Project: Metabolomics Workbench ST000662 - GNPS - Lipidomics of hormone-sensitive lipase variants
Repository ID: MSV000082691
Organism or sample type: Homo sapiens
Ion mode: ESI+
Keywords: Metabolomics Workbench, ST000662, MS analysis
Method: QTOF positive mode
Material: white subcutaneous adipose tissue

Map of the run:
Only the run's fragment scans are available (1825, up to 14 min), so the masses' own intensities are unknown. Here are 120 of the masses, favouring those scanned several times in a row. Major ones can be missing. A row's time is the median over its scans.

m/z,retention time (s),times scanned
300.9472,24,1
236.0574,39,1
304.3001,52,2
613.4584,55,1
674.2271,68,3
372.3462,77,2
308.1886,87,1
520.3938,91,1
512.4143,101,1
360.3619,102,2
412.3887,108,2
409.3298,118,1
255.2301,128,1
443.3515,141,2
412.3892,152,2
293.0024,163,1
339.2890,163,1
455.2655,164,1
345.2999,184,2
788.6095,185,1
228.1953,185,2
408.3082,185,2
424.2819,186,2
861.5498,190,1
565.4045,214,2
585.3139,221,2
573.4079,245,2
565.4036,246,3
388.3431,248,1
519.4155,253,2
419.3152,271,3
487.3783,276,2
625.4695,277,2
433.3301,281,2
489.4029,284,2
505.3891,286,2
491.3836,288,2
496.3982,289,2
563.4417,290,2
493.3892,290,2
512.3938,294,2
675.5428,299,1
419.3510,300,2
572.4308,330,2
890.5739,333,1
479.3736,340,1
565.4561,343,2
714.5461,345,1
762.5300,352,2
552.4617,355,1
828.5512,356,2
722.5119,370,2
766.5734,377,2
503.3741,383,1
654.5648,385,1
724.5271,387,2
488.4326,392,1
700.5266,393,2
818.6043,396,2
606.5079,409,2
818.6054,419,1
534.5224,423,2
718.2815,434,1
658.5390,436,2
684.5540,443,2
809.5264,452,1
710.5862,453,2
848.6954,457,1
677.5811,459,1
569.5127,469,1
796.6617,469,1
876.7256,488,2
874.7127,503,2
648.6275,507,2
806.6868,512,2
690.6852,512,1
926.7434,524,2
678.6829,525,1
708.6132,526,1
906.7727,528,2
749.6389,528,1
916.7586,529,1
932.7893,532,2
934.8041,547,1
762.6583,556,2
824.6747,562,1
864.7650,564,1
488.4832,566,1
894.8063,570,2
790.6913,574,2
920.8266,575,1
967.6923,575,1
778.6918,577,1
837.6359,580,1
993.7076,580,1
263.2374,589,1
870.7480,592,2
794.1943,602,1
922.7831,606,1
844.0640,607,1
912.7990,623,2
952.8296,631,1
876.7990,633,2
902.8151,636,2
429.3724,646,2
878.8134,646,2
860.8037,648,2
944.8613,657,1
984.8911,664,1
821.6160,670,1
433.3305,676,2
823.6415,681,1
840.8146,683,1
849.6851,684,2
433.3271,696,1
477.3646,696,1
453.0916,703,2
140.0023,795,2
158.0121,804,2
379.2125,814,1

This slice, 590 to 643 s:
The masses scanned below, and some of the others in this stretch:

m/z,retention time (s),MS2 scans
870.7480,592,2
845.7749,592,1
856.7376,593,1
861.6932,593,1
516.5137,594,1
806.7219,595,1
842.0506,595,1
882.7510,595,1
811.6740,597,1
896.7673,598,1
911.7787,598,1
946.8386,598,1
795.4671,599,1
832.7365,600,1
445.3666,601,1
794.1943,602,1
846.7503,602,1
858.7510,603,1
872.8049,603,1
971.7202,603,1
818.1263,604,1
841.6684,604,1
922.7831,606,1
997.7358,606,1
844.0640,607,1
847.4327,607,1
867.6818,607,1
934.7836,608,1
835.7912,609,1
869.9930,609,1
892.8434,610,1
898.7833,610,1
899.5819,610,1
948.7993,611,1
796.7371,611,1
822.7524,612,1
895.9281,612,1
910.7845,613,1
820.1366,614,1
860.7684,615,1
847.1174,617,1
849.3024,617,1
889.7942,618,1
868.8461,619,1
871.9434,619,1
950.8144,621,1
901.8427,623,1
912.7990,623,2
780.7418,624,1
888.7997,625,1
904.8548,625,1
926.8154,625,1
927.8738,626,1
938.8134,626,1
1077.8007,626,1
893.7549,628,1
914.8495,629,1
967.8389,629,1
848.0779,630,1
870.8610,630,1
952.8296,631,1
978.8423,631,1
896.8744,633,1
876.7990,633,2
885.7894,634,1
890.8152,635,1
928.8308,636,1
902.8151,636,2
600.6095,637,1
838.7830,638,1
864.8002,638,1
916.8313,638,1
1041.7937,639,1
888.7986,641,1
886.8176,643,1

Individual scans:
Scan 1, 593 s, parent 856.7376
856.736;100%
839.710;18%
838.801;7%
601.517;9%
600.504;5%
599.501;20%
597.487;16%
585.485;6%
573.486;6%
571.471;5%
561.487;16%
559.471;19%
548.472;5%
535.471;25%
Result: Level 3: TG 51:5 | C54H94O6 | [M+NH4]+. Sum composition; the individual chains are not resolved.
Peak formulas, by exact mass:
856.736 precursor
839.710 C54H95O6+
601.517 C39H69O4+
599.501 C39H67O4+
597.487 C39H65O4+
585.485 C38H65O4+
573.486 C37H65O4+
571.471 C37H63O4+
561.487 C36H65O4+
559.471 C36H63O4+
535.471 C34H63O4+

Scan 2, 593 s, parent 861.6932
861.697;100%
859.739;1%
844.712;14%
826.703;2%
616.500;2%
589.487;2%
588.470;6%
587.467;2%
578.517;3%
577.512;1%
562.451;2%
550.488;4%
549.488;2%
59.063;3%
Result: Comes out with scan 1, and together they fit one molecule, C54H94O6, as [M+NH4]+ there and [M+Na]+ here. The ion is then C54H94NaO6+.

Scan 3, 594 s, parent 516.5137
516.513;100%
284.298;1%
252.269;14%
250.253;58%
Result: Likely formula C35H69NO3 ([M+H-2H2O]+, ion C35H66NO+). (p = 0.87).
Peak formulas, by exact mass:
516.513 precursor
252.269 C17H34N+
250.253 C17H32N+

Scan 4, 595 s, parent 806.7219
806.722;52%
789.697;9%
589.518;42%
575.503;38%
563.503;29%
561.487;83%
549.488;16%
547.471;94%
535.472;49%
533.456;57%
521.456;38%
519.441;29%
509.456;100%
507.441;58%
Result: Level 3: TG 47:2 | C50H92O6 | [M+NH4]+. Sum composition; the individual chains are not resolved.
Peak formulas, by exact mass:
806.722 precursor
789.697 C50H93O6+
589.518 C38H69O4+
575.503 C37H67O4+
563.503 C36H67O4+
561.487 C36H65O4+
549.488 C35H65O4+
547.471 C35H63O4+
535.472 C34H63O4+
533.456 C34H61O4+
521.456 C33H61O4+
519.441 C33H59O4+
509.456 C32H61O4+
507.441 C32H59O4+

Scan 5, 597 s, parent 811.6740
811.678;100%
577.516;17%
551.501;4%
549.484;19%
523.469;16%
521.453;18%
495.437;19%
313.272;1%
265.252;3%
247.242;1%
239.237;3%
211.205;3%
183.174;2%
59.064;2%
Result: Comes out with scan 4, and the two masses fit one molecule, C50H92O6, as [M+NH4]+ there and [M+Na]+ here. From this scan alone: Best ion formula, uncertain: C52H91O6+. A better scan would help confirm this.

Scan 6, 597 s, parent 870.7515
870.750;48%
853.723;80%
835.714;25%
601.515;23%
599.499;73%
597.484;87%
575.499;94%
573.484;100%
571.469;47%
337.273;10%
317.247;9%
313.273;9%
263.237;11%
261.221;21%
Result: [M+NH4]+ of TG 52:5, C55H96O6 (rule-based lipid annotation). Only the total of carbons and double bonds is known.
Peak formulas, by exact mass:
870.750 precursor
835.714 C55H95O5+
337.273 C21H37O3+
317.247 C21H33O2+
313.273 C19H37O3+
263.237 C18H31O+
261.221 C18H29O+

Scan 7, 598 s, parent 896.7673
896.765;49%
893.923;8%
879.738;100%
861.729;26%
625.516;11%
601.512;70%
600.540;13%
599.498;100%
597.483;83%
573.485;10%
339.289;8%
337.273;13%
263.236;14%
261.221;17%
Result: Ion formula C57H102NO6+; adduct and structure open.

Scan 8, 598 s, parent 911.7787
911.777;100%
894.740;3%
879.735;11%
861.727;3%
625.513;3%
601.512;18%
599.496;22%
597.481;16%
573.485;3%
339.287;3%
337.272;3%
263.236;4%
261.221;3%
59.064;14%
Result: Best ion formula, uncertain: C57H103N2O6+. This ion alone may not settle the call. (p = 0.75).
Peak formulas, by exact mass:
911.777 precursor
879.735 C56H97NO6+•
861.727 C56H95NO5+•
625.513 C36H69N2O6+
601.512 C38H67NO4+•
597.481 C34H65N2O6+
263.236 C18H31O+
261.221 C18H29O+

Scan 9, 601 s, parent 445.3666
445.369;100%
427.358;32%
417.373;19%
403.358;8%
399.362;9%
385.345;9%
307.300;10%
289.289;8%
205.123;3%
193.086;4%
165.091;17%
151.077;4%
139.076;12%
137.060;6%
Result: Ion formula C29H49O3+; adduct and structure open. (p = 0.98).
Peak formulas, by exact mass:
445.369 precursor
427.358 C29H47O2+
417.373 C28H49O2+
403.358 C27H47O2+
399.362 C28H47O+
385.345 C27H45O+
307.300 C21H39O+
289.289 C21H37+
205.123 C13H17O2+
193.086 C11H13O3+
165.091 C10H13O2+
151.077 C9H11O2+
139.076 C8H11O2+
137.060 C8H9O2+

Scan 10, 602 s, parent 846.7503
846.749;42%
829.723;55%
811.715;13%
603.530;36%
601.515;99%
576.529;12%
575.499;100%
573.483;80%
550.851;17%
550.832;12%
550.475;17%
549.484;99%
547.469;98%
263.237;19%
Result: Lipid: TG 50:3 (C53H96O6, [M+NH4]+).
Peak formulas, by exact mass:
846.749 precursor
811.715 C53H95O5+
263.237 C18H31O+

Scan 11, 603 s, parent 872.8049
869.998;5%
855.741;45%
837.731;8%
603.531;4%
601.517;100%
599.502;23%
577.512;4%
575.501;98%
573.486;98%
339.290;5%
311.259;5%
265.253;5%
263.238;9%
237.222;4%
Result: C56H106NO5+ fits the precursor's mass; [M+NH4]+ of C56H102O5. Structure not assigned.
Peak formulas, by exact mass:
601.517 C39H69O4+
575.501 C37H67O4+
573.486 C37H65O4+
339.290 C21H39O3+
311.259 C19H35O3+
265.253 C18H33O+
263.238 C18H31O+
237.222 C16H29O+

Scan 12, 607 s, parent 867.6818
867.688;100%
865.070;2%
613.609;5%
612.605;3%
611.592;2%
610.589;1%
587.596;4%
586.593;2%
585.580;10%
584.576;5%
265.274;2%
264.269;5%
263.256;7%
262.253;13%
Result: Appears at about the same time as scan 10, and the two masses fit one molecule, C53H96O6, as [M+NH4]+ there and [M+K]+ here. The ion is then C53H96KO6+.

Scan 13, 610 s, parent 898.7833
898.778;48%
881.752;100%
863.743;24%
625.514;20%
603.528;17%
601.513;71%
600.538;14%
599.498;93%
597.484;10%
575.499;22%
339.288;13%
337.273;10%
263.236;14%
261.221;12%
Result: Ion formula C57H104NO6+; adduct and structure open. A better scan would help confirm this.

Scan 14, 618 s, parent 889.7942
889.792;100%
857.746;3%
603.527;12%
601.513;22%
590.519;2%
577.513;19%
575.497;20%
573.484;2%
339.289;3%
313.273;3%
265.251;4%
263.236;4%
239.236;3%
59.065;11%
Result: Best ion formula, uncertain: C55H105N2O6+. This ion alone may not settle the call. (p = 0.56).
Peak formulas, by exact mass:
889.792 precursor
857.746 C54H99NO6+•
601.513 C34H69N2O6+
590.519 C37H68NO4+
577.513 C32H69N2O6+
575.497 C32H67N2O6+
573.484 C32H65N2O6+
339.289 C21H39O3+
313.273 C19H37O3+
263.236 C18H31O+
239.236 C16H31O+

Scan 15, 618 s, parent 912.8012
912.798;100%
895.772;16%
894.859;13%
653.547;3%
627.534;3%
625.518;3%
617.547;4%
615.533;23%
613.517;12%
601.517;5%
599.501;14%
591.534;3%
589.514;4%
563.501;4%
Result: Level 3: TG 55:5 | C58H102O6 | [M+NH4]+.
Peak formulas, by exact mass:
912.798 precursor
895.772 C58H103O6+
653.547 C43H73O4+
627.534 C41H71O4+
625.518 C41H69O4+
617.547 C40H73O4+
615.533 C40H71O4+
613.517 C40H69O4+
601.517 C39H69O4+
599.501 C39H67O4+
591.534 C38H71O4+
563.501 C36H67O4+

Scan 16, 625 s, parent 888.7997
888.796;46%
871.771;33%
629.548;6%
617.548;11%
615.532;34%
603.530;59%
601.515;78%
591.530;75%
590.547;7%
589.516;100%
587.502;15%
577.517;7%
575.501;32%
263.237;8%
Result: Lipid: TG 53:3 (C56H102O6, [M+NH4]+).
Peak formulas, by exact mass:
888.796 precursor
871.771 C56H103O6+
629.548 C41H73O4+
617.548 C40H73O4+
615.532 C40H71O4+
587.502 C38H67O4+
577.517 C37H69O4+
575.501 C37H67O4+
263.237 C18H31O+

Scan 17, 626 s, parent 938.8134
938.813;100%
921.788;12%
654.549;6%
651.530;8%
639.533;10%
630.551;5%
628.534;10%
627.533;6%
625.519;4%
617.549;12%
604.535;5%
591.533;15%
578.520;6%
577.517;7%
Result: Precursor ion composition C60H108NO6+; no structure assigned.
Peak formulas, by exact mass:
938.813 precursor
921.788 C60H105O6+
654.549 C42H72NO4+
639.533 C42H71O4+
628.534 C40H70NO4+
627.533 C41H71O4+
625.519 C41H69O4+
617.549 C40H73O4+
604.535 C38H70NO4+
591.533 C38H71O4+
577.517 C37H69O4+

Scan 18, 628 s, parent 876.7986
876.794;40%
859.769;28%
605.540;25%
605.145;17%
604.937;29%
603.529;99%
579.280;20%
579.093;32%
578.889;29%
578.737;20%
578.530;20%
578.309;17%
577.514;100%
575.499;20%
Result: Ion formula C55H106NO6+; adduct and structure open. A better scan would help confirm this.

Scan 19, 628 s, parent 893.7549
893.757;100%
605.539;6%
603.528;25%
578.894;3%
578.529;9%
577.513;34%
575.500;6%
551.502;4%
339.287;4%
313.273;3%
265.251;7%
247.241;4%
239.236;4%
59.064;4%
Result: Appears at about the same time as scan 16, and together they fit one molecule, C56H102O6, as [M+NH4]+ there and [M+Na]+ here. That would make the ion C56H102NaO6+.

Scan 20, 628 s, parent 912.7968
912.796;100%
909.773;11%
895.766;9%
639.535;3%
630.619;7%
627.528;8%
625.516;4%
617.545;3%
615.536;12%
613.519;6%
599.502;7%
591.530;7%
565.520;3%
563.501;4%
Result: Ion formula C58H106NO6+; adduct and structure open. (p = 0.92).
Peak formulas, by exact mass:
912.796 precursor
639.535 C42H71O4+
630.619 C42H80NO2+
625.516 C41H69O4+
615.536 C40H71O4+
613.519 C40H69O4+
599.502 C39H67O4+
565.520 C36H69O4+
563.501 C36H67O4+

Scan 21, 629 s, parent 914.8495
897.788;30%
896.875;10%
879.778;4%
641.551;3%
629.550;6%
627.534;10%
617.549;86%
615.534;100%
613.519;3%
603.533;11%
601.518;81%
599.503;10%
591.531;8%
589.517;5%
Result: C59H112NO5+ fits the precursor's mass; [M+NH4]+ of C59H108O5. Structure not assigned.
Peak formulas, by exact mass:
629.550 C41H73O4+
617.549 C40H73O4+
615.534 C40H71O4+
603.533 C39H71O4+
601.518 C39H69O4+
589.517 C38H69O4+

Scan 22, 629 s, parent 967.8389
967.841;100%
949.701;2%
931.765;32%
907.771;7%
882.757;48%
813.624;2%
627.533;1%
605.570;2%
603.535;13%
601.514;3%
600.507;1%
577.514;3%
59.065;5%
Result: Ion formula C61H111N2O6+; adduct and structure open. This ion alone may not settle the call. (p = 0.91).
Peak formulas, by exact mass:
967.841 precursor
907.771 C59H103O6+
882.757 C56H100NO6+
605.570 C43H73O+
601.514 C34H69N2O6+

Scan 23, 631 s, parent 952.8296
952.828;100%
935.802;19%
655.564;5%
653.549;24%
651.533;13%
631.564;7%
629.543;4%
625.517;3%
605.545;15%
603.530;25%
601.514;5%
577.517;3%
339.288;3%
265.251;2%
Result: Level 3: TG 58:6 | C61H106O6 | [M+NH4]+.
Peak formulas, by exact mass:
952.828 precursor
935.802 C61H107O6+
655.564 C43H75O4+
653.549 C43H73O4+
651.533 C43H71O4+
631.564 C41H75O4+
625.517 C41H69O4+
577.517 C37H69O4+
339.288 C21H39O3+
265.251 C18H33O+

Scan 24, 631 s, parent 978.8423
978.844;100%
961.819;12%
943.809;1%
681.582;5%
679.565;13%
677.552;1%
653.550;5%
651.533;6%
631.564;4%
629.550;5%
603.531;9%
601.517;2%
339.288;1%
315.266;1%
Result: [M+NH4]+ of TG 60:7, C63H108O6 (rule-based lipid annotation).
Peak formulas, by exact mass:
978.844 precursor
961.819 C63H109O6+
943.809 C63H107O5+
681.582 C45H77O4+
679.565 C45H75O4+
677.552 C45H73O4+
653.550 C43H73O4+
651.533 C43H71O4+
631.564 C41H75O4+
629.550 C41H73O4+
601.517 C39H69O4+
339.288 C21H39O3+

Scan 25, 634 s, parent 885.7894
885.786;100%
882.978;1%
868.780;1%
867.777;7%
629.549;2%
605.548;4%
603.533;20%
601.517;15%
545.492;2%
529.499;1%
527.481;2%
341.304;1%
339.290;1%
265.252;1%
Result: Best ion formula, uncertain: C57H105O6+.
Peak formulas, by exact mass:
885.786 precursor
867.777 C57H103O5+
629.549 C41H73O4+
605.548 C39H73O4+
603.533 C39H71O4+
601.517 C39H69O4+
545.492 C36H65O3+
527.481 C36H63O2+
341.304 C21H41O3+
339.290 C21H39O3+

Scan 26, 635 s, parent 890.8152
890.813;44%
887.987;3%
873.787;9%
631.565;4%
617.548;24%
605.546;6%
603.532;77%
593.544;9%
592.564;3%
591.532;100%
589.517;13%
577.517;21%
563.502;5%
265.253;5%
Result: Lipid: TG 53:2 (C56H104O6, [M+NH4]+).
Peak formulas, by exact mass:
890.813 precursor
873.787 C56H105O6+
617.548 C40H73O4+
603.532 C39H71O4+
591.532 C38H71O4+
589.517 C38H69O4+
577.517 C37H69O4+
563.502 C36H67O4+
265.253 C18H33O+

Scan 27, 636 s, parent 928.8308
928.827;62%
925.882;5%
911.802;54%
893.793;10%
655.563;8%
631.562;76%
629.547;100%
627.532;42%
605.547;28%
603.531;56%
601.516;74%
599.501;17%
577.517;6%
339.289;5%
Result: Lipid: TG 56:4 (C59H106O6, [M+NH4]+). Sum composition; the individual chains are not resolved.
Peak formulas, by exact mass:
928.827 precursor
911.802 C59H107O6+
893.793 C59H105O5+
655.563 C43H75O4+
627.532 C41H71O4+
605.547 C39H73O4+
599.501 C39H67O4+
577.517 C37H69O4+
339.289 C21H39O3+

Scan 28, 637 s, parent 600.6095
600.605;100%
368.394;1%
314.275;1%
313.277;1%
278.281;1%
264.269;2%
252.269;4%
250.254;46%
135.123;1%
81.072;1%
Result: Tentative formulas, best first: C41H78NO+, score 0.30. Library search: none.

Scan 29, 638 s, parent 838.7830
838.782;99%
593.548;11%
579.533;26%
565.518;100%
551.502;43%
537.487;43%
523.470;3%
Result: Level 3: TG 49:0 | C52H100O6 | [M+NH4]+.
Peak formulas, by exact mass:
838.782 precursor
593.548 C38H73O4+
579.533 C37H71O4+
565.518 C36H69O4+
551.502 C35H67O4+
537.487 C34H65O4+

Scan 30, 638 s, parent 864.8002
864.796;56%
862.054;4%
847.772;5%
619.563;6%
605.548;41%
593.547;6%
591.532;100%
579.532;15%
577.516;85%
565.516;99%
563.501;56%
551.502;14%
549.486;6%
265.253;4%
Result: Lipid: TG 51:1 (C54H102O6, [M+NH4]+).
Peak formulas, by exact mass:
864.796 precursor
847.772 C54H103O6+
619.563 C40H75O4+
605.548 C39H73O4+
591.532 C38H71O4+
577.516 C37H69O4+
565.516 C36H69O4+
563.501 C36H67O4+
551.502 C35H67O4+
549.486 C35H65O4+

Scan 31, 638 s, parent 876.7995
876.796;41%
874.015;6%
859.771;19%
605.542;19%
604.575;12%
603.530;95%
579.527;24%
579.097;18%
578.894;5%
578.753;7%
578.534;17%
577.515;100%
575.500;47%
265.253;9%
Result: Lipid: TG 52:2 (C55H102O6, [M+NH4]+).
Peak formulas, by exact mass:
876.796 precursor
859.771 C55H103O6+
605.542 C38H71NO4+•
265.253 C18H33O+

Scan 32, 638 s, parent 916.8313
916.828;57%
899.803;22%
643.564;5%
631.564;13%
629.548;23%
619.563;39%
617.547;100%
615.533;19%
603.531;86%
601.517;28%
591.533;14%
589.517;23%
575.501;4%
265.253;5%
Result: Lipid: TG 55:3 (C58H106O6, [M+NH4]+). Sum composition; the individual chains are not resolved.
Peak formulas, by exact mass:
916.828 precursor
899.803 C58H107O6+
643.564 C42H75O4+
631.564 C41H75O4+
629.548 C41H73O4+
615.533 C40H71O4+
601.517 C39H69O4+
591.533 C38H71O4+
589.517 C38H69O4+
265.253 C18H33O+

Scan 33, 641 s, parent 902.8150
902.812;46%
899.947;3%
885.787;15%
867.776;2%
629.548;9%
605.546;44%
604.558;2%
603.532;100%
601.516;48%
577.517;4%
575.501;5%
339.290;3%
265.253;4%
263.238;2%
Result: triacylglycerol; TG 54:3; C57H104O6; [M+NH4]+.
Peak formulas, by exact mass:
902.812 precursor
885.787 C57H105O6+
629.548 C41H73O4+
603.532 C39H71O4+
601.516 C39H69O4+
577.517 C37H69O4+
575.501 C37H67O4+
265.253 C18H33O+

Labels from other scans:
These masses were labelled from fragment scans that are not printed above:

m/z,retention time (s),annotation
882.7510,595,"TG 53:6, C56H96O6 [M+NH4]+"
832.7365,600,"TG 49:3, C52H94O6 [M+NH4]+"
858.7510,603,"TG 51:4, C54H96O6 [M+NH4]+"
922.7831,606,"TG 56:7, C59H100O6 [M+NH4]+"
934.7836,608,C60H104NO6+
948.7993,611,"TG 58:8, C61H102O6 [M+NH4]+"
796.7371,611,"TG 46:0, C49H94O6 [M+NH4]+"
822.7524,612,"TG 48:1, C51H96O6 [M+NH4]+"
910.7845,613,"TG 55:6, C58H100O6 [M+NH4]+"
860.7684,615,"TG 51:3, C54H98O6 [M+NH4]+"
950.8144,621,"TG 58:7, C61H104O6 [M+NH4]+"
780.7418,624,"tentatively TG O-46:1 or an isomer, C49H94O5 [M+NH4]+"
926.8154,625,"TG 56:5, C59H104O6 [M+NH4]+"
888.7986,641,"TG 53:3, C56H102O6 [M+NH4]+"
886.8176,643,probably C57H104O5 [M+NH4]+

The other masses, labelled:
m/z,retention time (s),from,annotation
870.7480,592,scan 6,"TG 52:5, C55H96O6 [M+NH4]+"
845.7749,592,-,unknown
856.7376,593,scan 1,"TG 51:5, C54H94O6 [M+NH4]+"
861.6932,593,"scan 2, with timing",probably [M+Na]+ of the molecule that gives 856.7376 (TG 51:5)
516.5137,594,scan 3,probably C35H69NO3 [M+H-2H2O]+
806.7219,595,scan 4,"TG 47:2, C50H92O6 [M+NH4]+"
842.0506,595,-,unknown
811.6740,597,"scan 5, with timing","tentatively C52H91O6+, though it may just be [M+Na]+ of the molecule that gives 806.7219 (TG 47:2)"
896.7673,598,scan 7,probably C57H102NO6+
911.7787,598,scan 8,tentatively C57H103N2O6+
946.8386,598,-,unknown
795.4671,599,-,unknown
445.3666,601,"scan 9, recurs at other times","C29H49O3+ (perhaps background, or a peak's tail)"
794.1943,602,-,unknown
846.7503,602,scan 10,"TG 50:3, C53H96O6 [M+NH4]+"
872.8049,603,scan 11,probably C56H102O5 [M+NH4]+
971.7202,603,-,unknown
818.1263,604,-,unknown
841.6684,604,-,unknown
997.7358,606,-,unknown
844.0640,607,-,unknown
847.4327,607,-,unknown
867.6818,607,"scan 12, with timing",probably [M+K]+ of the molecule that gives 846.7503 (TG 50:3)
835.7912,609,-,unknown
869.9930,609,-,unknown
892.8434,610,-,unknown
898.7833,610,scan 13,probably C57H104NO6+
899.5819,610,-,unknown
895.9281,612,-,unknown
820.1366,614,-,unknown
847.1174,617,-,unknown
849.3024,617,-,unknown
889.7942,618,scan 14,tentatively C55H105N2O6+
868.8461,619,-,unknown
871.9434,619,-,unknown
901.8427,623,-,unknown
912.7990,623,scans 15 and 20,"TG 55:5, C58H102O6 [M+NH4]+"
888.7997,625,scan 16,"TG 53:3, C56H102O6 [M+NH4]+"
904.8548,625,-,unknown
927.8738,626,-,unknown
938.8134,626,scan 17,C60H108NO6+
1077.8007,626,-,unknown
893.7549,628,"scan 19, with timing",probably [M+Na]+ of the molecule that gives 888.7997 (TG 53:3)
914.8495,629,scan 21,probably C59H108O5 [M+NH4]+
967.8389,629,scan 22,probably C61H111N2O6+
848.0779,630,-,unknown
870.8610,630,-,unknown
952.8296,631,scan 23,"TG 58:6, C61H106O6 [M+NH4]+"
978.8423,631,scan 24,"TG 60:7, C63H108O6 [M+NH4]+"
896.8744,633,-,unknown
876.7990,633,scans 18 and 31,"TG 52:2, C55H102O6 [M+NH4]+"
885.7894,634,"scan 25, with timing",probably [M+H]+ of the molecule that gives 902.8151 (TG 54:3)
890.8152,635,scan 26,"TG 53:2, C56H104O6 [M+NH4]+"
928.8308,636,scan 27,"TG 56:4, C59H106O6 [M+NH4]+"
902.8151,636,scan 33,"TG 54:3, C57H104O6 [M+NH4]+"
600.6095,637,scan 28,unknown
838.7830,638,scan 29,"TG 49:0, C52H100O6 [M+NH4]+"
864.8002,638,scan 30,"TG 51:1, C54H102O6 [M+NH4]+"
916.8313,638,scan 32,"TG 55:3, C58H106O6 [M+NH4]+"
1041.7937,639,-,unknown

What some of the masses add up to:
- At 593 s, 2 masses probably come from one molecule, TG 51:5 (C54H94O6): 856.7376 [M+NH4]+ and 861.6932 [M+Na]+.
- At 602 s, 2 masses probably come from one molecule, TG 50:3 (C53H96O6): 846.7503 [M+NH4]+ and 867.6818 [M+K]+.
- At 625 s, 2 masses probably come from one molecule, TG 53:3 (C56H102O6): 888.7997 [M+NH4]+ and 893.7549 [M+Na]+.
- At 636 s, 2 masses probably come from one molecule, TG 54:3 (C57H104O6): 902.8151 [M+NH4]+ and 885.7894 [M+H]+.